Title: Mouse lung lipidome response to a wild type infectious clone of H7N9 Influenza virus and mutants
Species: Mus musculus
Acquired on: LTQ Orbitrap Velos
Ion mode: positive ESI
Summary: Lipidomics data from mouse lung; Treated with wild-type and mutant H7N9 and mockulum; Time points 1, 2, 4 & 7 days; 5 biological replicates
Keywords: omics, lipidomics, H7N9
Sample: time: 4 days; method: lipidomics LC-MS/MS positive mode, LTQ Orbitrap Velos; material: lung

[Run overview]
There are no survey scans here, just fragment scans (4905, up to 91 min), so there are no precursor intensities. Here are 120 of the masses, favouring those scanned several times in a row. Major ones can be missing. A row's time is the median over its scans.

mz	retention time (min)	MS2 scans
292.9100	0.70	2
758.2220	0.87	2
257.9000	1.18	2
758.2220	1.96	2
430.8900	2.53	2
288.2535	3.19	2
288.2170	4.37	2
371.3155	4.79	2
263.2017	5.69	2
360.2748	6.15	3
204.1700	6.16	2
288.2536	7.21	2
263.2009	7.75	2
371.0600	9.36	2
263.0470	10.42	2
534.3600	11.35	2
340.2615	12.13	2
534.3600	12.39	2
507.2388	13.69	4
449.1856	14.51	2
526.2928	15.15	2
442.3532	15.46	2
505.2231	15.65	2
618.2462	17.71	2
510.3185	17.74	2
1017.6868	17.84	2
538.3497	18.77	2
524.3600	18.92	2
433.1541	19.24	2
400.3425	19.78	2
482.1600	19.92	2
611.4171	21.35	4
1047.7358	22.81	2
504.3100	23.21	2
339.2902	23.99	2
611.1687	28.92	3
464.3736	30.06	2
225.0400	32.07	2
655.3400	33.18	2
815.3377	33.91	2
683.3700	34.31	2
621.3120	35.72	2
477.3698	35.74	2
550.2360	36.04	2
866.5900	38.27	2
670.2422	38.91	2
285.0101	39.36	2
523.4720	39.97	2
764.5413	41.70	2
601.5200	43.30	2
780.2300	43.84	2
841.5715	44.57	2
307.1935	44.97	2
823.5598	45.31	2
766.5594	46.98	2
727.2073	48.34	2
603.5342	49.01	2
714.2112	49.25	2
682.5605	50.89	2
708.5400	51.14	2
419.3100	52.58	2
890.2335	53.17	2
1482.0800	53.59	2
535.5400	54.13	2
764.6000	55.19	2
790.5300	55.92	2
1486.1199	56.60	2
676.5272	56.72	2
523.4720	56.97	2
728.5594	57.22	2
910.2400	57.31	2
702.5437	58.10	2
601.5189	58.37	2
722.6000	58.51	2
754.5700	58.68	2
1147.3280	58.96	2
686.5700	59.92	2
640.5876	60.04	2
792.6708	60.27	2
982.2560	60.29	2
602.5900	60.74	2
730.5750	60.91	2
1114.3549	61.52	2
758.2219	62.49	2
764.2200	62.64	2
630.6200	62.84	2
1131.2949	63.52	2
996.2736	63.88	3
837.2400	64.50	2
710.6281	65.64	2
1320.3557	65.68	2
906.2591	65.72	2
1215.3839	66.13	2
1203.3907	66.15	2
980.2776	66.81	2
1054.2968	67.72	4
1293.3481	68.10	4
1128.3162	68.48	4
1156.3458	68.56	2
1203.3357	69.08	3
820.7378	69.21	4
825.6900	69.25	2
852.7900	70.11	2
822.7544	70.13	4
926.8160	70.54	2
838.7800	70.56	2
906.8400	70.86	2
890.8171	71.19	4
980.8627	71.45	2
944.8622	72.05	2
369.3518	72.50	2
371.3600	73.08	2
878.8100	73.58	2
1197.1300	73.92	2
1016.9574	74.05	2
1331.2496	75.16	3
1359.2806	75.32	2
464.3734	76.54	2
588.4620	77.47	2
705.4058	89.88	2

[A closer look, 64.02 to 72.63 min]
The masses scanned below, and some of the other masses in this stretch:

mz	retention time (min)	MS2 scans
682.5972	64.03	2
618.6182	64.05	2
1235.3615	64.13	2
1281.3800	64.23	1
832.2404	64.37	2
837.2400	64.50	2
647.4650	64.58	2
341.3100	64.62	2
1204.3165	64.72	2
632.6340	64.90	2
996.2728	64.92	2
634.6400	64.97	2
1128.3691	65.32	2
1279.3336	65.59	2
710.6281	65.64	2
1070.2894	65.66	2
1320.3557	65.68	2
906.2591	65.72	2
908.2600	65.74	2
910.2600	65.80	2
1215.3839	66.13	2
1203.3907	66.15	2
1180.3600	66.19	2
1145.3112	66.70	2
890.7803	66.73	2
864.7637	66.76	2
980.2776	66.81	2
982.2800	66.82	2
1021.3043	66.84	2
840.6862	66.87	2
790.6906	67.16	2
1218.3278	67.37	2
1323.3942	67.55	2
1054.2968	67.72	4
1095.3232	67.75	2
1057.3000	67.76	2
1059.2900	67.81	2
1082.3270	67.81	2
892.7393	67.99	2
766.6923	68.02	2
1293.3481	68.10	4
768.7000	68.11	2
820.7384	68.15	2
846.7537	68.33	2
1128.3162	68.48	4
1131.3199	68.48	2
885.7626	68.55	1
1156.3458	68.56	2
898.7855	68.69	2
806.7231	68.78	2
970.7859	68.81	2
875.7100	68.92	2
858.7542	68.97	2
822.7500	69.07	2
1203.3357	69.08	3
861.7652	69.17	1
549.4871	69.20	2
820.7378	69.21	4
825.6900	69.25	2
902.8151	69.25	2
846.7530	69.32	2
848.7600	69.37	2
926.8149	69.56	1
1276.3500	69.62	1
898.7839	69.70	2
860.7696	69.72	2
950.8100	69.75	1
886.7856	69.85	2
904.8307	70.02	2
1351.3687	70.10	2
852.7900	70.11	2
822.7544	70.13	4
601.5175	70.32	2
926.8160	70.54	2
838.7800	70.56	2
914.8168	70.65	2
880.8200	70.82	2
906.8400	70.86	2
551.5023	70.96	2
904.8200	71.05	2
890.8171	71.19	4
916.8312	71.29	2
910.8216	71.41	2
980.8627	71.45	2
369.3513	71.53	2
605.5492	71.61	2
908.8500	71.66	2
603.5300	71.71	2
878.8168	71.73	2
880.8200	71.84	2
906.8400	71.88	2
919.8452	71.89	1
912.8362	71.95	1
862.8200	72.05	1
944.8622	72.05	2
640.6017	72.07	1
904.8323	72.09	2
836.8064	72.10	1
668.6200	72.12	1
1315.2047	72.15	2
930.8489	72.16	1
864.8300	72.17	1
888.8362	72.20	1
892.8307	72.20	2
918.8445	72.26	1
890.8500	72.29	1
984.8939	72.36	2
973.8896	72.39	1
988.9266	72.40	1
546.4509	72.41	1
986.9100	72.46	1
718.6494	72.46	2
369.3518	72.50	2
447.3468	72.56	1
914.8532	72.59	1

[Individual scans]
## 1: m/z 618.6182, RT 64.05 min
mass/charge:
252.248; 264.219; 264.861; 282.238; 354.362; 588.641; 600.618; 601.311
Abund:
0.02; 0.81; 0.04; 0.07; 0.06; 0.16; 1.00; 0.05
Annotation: Ion formula C41H80NO2+; adduct and structure open. A better scan would help confirm this. Some main peaks are unassigned, so the spectrum may be mixed.

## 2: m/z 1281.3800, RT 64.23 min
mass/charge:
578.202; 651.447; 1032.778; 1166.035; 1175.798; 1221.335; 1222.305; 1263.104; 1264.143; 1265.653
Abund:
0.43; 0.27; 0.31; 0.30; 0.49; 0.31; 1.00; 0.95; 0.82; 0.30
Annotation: Losses from the precursor: C3H9N to 1222.305.

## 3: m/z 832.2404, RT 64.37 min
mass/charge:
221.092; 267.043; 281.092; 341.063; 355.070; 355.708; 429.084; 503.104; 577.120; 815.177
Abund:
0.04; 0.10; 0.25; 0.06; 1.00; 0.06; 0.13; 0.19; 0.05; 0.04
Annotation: Likely siloxane background ion. A better scan would help confirm this.

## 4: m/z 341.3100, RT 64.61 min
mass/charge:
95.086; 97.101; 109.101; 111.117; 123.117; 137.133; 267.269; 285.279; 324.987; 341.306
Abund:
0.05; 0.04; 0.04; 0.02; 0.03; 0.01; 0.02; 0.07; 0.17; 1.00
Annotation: Small ions: 137.133 C10H17+, 123.117 C9H15+, 111.117 C8H15+, 109.101 C8H13+, 97.101 C7H13+, 95.086 C7H11+.

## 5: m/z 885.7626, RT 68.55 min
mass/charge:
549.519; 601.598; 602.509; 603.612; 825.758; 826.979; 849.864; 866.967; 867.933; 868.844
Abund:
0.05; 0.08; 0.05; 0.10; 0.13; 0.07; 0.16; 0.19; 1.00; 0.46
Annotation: Ion formula probably C55H101N2O6+. This ion alone may not settle the call. Some main peaks are unassigned, so the spectrum may be mixed.

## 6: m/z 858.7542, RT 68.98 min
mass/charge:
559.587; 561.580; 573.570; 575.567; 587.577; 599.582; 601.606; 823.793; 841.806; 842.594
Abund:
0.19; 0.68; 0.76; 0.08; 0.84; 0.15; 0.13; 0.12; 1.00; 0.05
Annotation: Ion formula probably C54H100NO6+.

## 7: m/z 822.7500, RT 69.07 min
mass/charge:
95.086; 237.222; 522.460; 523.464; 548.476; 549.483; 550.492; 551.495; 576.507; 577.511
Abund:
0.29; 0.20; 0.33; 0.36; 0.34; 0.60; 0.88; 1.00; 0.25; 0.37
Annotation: Ion formula probably C51H100NO6+. A better scan would help confirm this.

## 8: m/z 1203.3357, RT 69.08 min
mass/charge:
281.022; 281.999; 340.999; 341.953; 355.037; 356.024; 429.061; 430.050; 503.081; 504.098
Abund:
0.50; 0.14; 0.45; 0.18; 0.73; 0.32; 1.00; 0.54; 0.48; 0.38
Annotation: Likely siloxane background ion. A better scan would help confirm this.

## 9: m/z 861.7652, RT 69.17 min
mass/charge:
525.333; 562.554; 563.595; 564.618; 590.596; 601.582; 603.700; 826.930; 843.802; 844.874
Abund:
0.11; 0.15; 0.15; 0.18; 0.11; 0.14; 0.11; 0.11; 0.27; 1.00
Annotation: Ion formula C53H101N2O6+; adduct and structure open. This ion alone may not settle the call.

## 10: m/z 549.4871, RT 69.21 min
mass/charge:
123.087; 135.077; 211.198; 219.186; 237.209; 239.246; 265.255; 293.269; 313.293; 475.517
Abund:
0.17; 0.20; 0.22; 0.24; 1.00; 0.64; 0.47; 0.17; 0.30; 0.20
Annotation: Ion formula C35H65O4+; adduct and structure open. A better scan would help confirm this.

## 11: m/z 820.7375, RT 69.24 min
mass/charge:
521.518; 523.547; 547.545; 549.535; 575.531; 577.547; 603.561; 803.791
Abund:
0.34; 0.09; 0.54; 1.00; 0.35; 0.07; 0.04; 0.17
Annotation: Ion formula probably C51H98NO6+.

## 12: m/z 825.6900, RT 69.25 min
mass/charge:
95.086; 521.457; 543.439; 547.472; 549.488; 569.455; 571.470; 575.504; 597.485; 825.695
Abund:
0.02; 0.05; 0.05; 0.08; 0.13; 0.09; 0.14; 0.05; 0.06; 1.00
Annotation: Ion formula probably C51H94NaO6+.
Peak assignments:
- m/z 825.695 precursor
- m/z 597.485 C37H66NaO4+
- m/z 571.470 C35H64NaO4+
- m/z 569.455 C35H62NaO4+
- m/z 543.439 C33H60NaO4+
- m/z 95.086 C7H11+

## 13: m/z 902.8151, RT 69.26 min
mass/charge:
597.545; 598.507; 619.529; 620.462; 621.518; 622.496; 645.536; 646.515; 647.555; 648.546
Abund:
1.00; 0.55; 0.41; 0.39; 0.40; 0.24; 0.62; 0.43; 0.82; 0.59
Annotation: Ion formula probably C57H108NO6+. Likely class: Glycerolipids.
Peak assignments:
- m/z 646.515 C40H70O6+•
- m/z 645.536 C40H71NO5+•
- m/z 619.529 C39H71O5+
- m/z 598.507 C35H68NO6+
- m/z 597.545 C37H73O5+

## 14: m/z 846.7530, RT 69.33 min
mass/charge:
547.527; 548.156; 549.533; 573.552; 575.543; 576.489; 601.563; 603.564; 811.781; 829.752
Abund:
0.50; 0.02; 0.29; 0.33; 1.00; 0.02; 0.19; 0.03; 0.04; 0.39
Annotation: Ion formula probably C53H100NO6+.

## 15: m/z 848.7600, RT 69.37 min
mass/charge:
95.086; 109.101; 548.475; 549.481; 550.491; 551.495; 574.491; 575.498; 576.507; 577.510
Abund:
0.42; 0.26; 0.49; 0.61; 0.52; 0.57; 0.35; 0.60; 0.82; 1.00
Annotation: Ion formula probably C53H100NO6+. The selected precursor is its M+2 isotope peak.

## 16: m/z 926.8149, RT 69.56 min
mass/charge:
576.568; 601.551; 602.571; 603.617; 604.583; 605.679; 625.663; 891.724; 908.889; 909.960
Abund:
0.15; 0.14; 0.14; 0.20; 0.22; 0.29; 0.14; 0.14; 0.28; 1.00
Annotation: Ion formula probably C59H108NO6+.

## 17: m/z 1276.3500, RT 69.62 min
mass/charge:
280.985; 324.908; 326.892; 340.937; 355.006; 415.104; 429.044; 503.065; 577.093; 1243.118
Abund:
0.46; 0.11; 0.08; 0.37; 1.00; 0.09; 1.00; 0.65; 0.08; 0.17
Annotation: Likely siloxane background ion. A better scan would help confirm this.

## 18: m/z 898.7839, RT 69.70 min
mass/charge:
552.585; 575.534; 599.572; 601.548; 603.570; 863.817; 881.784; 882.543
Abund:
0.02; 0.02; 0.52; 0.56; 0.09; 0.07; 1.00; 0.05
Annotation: Ion formula C57H104NO6+; adduct and structure open. A better scan would help confirm this.

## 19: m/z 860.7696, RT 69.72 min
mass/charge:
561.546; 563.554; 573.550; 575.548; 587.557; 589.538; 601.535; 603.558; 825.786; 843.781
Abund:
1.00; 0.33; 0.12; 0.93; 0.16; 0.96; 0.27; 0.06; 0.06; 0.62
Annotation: Ion formula probably C54H102NO6+. A better scan would help confirm this.

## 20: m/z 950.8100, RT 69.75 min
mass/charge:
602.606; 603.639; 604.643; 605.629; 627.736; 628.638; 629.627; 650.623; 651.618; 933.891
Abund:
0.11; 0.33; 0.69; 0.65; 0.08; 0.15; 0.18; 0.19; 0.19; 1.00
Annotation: Ion formula probably C61H106NO6+. The selected precursor is its M+2 isotope peak.

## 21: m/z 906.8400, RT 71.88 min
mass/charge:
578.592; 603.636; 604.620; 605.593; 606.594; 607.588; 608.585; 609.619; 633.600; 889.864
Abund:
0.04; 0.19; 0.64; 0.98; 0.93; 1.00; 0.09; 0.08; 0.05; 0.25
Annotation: Ion formula probably C57H110NO6+. The selected precursor is its M+2 isotope peak.

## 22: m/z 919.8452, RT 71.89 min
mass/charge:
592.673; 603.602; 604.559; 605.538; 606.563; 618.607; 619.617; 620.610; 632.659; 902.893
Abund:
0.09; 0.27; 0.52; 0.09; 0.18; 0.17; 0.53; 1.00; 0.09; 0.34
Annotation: Ion formula probably C57H111N2O6+. This ion alone may not settle the call.
Peak assignments:
- m/z 619.617 C40H79N2O2+

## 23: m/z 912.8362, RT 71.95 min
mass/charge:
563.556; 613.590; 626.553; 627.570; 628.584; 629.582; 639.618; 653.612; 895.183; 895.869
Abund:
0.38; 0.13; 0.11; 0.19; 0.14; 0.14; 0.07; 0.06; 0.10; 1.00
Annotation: Ion formula probably C59H110NO5+. A better scan would help confirm this.

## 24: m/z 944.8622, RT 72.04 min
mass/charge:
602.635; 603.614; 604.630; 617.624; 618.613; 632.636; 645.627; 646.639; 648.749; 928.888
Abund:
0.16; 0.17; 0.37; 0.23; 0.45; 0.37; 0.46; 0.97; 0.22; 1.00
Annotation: Ion formula probably C60H114NO6+.

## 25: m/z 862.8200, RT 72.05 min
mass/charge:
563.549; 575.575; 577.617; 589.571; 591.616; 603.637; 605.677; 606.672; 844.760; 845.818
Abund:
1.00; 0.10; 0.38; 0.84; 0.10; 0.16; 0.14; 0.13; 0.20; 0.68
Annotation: Ion formula C55H108NO5+; adduct and structure open. A better scan would help confirm this.

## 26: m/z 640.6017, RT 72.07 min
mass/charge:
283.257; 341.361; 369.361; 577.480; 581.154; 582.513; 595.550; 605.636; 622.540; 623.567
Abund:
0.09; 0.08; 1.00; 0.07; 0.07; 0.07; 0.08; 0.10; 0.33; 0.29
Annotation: Ion formula probably C43H78NO2+.

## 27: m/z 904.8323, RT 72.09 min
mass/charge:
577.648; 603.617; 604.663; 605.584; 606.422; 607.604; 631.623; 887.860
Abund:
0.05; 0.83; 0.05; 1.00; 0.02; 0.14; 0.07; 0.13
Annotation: Ion formula C57H110NO6+; adduct and structure open. A better scan would help confirm this.

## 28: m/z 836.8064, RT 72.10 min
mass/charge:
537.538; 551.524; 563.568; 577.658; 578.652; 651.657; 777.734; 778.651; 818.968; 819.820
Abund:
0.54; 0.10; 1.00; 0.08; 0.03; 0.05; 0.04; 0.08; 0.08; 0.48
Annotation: Ion formula probably C53H106NO5+. A better scan would help confirm this. Some main peaks are unassigned, so the spectrum may be mixed.

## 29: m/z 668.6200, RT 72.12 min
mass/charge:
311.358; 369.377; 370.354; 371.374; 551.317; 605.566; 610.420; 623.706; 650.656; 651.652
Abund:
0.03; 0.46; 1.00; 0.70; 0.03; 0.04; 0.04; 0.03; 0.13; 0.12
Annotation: Ion formula probably C41H82NO5+. A better scan would help confirm this.

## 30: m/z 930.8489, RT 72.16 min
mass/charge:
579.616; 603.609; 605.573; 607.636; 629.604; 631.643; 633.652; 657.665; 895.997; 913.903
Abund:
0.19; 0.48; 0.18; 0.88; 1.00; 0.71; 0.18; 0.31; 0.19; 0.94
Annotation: Ion formula probably C59H112NO6+.

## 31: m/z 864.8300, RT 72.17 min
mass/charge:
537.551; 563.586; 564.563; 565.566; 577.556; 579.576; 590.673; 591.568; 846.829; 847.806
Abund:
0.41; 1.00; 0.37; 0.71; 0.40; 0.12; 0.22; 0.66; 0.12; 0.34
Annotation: Ion formula probably C55H108NO5+. The selected precursor is its M+2 isotope peak.

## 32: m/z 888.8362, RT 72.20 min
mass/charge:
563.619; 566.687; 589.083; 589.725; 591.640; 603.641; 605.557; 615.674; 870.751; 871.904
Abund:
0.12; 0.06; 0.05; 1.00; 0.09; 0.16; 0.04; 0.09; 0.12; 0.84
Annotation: Ion formula probably C57H110NO5+. A better scan would help confirm this.

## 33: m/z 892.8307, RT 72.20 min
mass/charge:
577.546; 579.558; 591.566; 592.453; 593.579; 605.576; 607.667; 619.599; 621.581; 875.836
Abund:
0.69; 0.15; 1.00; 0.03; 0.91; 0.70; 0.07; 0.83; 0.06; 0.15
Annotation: Ion formula C56H110NO6+; adduct and structure open. A better scan would help confirm this.

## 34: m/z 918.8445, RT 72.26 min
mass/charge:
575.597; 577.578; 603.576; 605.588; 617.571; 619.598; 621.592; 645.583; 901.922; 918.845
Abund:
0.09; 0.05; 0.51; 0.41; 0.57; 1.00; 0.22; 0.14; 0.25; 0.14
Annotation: Ion formula probably C58H112NO6+. A better scan would help confirm this.

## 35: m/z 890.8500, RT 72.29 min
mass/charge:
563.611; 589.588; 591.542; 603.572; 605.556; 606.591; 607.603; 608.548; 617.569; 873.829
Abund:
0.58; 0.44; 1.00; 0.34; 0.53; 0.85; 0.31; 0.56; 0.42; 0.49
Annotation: Ion formula probably C57H112NO5+. A better scan would help confirm this.

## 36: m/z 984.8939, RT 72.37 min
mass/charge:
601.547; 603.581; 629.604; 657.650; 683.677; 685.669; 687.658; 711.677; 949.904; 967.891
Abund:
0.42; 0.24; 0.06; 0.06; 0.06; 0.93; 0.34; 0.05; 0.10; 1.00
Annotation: Ion formula probably C63H118NO6+.
Peak assignments:
- m/z 967.891 C63H117NO5+•
- m/z 685.669 C43H89O5+

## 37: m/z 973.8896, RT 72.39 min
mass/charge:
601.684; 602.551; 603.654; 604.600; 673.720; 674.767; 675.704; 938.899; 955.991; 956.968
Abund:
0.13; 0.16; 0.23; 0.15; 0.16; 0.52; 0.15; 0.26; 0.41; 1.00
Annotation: Ion formula probably C61H117N2O6+. This ion alone may not settle the call.

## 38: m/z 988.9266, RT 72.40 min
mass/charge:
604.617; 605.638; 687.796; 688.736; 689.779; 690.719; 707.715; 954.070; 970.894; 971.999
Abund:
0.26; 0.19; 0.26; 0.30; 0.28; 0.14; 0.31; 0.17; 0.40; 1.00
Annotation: Ion formula probably C63H122NO6+.

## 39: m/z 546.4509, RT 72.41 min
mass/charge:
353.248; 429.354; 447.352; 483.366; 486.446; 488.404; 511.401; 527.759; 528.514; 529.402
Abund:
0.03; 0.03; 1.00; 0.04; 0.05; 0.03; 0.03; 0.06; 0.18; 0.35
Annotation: Ion formula probably C34H60NO4+.

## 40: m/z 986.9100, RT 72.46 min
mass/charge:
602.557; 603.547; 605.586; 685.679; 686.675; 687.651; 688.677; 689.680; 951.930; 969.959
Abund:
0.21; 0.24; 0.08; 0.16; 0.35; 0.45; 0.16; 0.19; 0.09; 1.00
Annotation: Ion formula probably C63H120NO6+.

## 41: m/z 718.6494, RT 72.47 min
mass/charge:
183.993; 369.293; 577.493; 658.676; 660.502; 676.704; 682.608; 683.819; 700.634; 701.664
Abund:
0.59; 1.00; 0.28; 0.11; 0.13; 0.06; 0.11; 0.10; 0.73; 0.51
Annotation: Ion formula probably C49H84NO2+. A better scan would help confirm this.

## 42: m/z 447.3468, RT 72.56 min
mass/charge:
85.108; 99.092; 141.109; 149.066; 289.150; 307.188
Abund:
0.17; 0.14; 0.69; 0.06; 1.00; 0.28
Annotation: Ion formula probably C28H47O4+. A better scan would help confirm this. Some main peaks are unassigned, so the spectrum may be mixed.

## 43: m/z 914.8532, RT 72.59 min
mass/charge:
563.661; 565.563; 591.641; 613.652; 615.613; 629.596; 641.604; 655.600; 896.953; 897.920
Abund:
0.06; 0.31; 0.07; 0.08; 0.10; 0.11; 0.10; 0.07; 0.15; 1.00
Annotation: Ion formula probably C59H112NO5+. A better scan would help confirm this.

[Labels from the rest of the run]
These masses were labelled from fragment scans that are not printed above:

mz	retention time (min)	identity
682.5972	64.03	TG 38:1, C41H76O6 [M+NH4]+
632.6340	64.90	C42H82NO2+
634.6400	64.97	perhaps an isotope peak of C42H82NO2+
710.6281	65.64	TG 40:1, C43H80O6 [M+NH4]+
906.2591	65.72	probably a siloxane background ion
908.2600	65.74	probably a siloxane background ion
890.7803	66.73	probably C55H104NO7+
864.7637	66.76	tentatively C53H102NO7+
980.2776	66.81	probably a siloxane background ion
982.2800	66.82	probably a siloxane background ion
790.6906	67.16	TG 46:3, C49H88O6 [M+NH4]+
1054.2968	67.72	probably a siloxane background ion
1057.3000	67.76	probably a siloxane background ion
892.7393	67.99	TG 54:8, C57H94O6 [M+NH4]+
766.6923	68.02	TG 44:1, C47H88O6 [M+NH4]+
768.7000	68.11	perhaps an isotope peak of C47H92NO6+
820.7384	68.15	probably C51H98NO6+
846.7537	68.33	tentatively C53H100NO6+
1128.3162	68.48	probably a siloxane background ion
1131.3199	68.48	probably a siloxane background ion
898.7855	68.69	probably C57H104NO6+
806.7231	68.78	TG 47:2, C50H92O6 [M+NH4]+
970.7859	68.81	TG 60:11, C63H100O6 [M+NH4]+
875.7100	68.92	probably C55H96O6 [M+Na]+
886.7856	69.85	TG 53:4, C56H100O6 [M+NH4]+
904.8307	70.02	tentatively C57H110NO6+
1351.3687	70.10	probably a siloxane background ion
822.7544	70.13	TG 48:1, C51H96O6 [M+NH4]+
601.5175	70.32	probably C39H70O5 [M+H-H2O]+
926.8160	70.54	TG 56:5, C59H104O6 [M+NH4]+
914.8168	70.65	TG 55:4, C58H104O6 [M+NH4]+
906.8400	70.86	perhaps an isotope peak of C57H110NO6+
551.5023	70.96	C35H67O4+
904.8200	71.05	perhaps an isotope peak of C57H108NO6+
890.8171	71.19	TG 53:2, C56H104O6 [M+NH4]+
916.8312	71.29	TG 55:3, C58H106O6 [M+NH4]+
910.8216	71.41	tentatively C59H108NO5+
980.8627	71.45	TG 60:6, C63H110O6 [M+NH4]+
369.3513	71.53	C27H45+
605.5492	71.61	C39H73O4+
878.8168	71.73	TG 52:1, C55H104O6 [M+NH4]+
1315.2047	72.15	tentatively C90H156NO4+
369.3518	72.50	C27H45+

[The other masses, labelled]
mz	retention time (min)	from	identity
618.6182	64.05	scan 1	probably C41H80NO2+ (the spectrum may be mixed)
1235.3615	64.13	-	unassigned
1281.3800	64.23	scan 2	unassigned
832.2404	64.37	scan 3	probably a siloxane background ion
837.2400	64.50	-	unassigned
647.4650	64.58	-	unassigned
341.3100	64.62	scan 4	unassigned
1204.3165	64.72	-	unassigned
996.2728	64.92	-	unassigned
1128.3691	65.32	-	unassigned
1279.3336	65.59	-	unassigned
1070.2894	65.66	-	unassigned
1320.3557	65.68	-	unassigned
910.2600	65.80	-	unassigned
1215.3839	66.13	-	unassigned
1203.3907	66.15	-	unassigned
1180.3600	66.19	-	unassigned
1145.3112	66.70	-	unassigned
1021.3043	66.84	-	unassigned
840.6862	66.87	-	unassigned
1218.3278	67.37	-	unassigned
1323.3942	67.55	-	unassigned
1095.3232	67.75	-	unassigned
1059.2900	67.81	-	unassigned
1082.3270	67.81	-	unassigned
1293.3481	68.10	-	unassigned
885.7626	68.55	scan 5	tentatively C55H101N2O6+ (the spectrum may be mixed)
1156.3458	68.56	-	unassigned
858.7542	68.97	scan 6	tentatively C54H100NO6+
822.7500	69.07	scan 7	tentatively C51H100NO6+
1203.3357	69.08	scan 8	probably a siloxane background ion
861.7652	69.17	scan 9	probably C53H101N2O6+
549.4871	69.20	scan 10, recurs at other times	probably C35H65O4+ (perhaps background, or a peak's tail)
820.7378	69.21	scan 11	tentatively C51H98NO6+
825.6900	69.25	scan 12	tentatively C51H94NaO6+
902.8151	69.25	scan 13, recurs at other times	tentatively C57H108NO6+ (perhaps background, or a peak's tail)
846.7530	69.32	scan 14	tentatively C53H100NO6+
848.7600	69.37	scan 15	perhaps an isotope peak of C53H100NO6+
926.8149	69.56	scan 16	tentatively C59H108NO6+
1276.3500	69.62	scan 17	probably a siloxane background ion
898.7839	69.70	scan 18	probably C57H104NO6+
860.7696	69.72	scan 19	tentatively C54H102NO6+
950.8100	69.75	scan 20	perhaps an isotope peak of C61H106NO6+
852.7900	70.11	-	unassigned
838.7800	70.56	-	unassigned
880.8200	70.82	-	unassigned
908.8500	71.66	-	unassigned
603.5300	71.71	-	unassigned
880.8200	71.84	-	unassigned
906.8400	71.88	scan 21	perhaps an isotope peak of C57H110NO6+
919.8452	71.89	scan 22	tentatively C57H111N2O6+
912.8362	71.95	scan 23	tentatively C59H110NO5+
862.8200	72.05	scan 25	probably C55H108NO5+
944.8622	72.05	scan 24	tentatively C60H114NO6+
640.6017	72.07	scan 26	tentatively C43H78NO2+
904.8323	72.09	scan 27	probably C57H110NO6+
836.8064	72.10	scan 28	tentatively C53H106NO5+ (the spectrum may be mixed)
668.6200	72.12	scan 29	tentatively C41H82NO5+
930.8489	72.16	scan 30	tentatively C59H112NO6+
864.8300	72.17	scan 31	perhaps an isotope peak of C55H108NO5+
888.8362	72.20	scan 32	tentatively C57H110NO5+
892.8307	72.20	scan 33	probably C56H110NO6+
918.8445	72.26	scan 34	tentatively C58H112NO6+
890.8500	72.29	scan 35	tentatively C57H112NO5+
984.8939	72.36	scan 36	tentatively C63H118NO6+
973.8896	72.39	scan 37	tentatively C61H117N2O6+
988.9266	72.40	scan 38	tentatively C63H122NO6+
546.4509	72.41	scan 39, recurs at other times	tentatively C34H60NO4+ (perhaps background, or a peak's tail)
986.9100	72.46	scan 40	tentatively C63H120NO6+
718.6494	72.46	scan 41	tentatively C49H84NO2+
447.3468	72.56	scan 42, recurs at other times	tentatively C28H47O4+ (the spectrum may be mixed) (perhaps background, or a peak's tail)
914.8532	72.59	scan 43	tentatively C59H112NO5+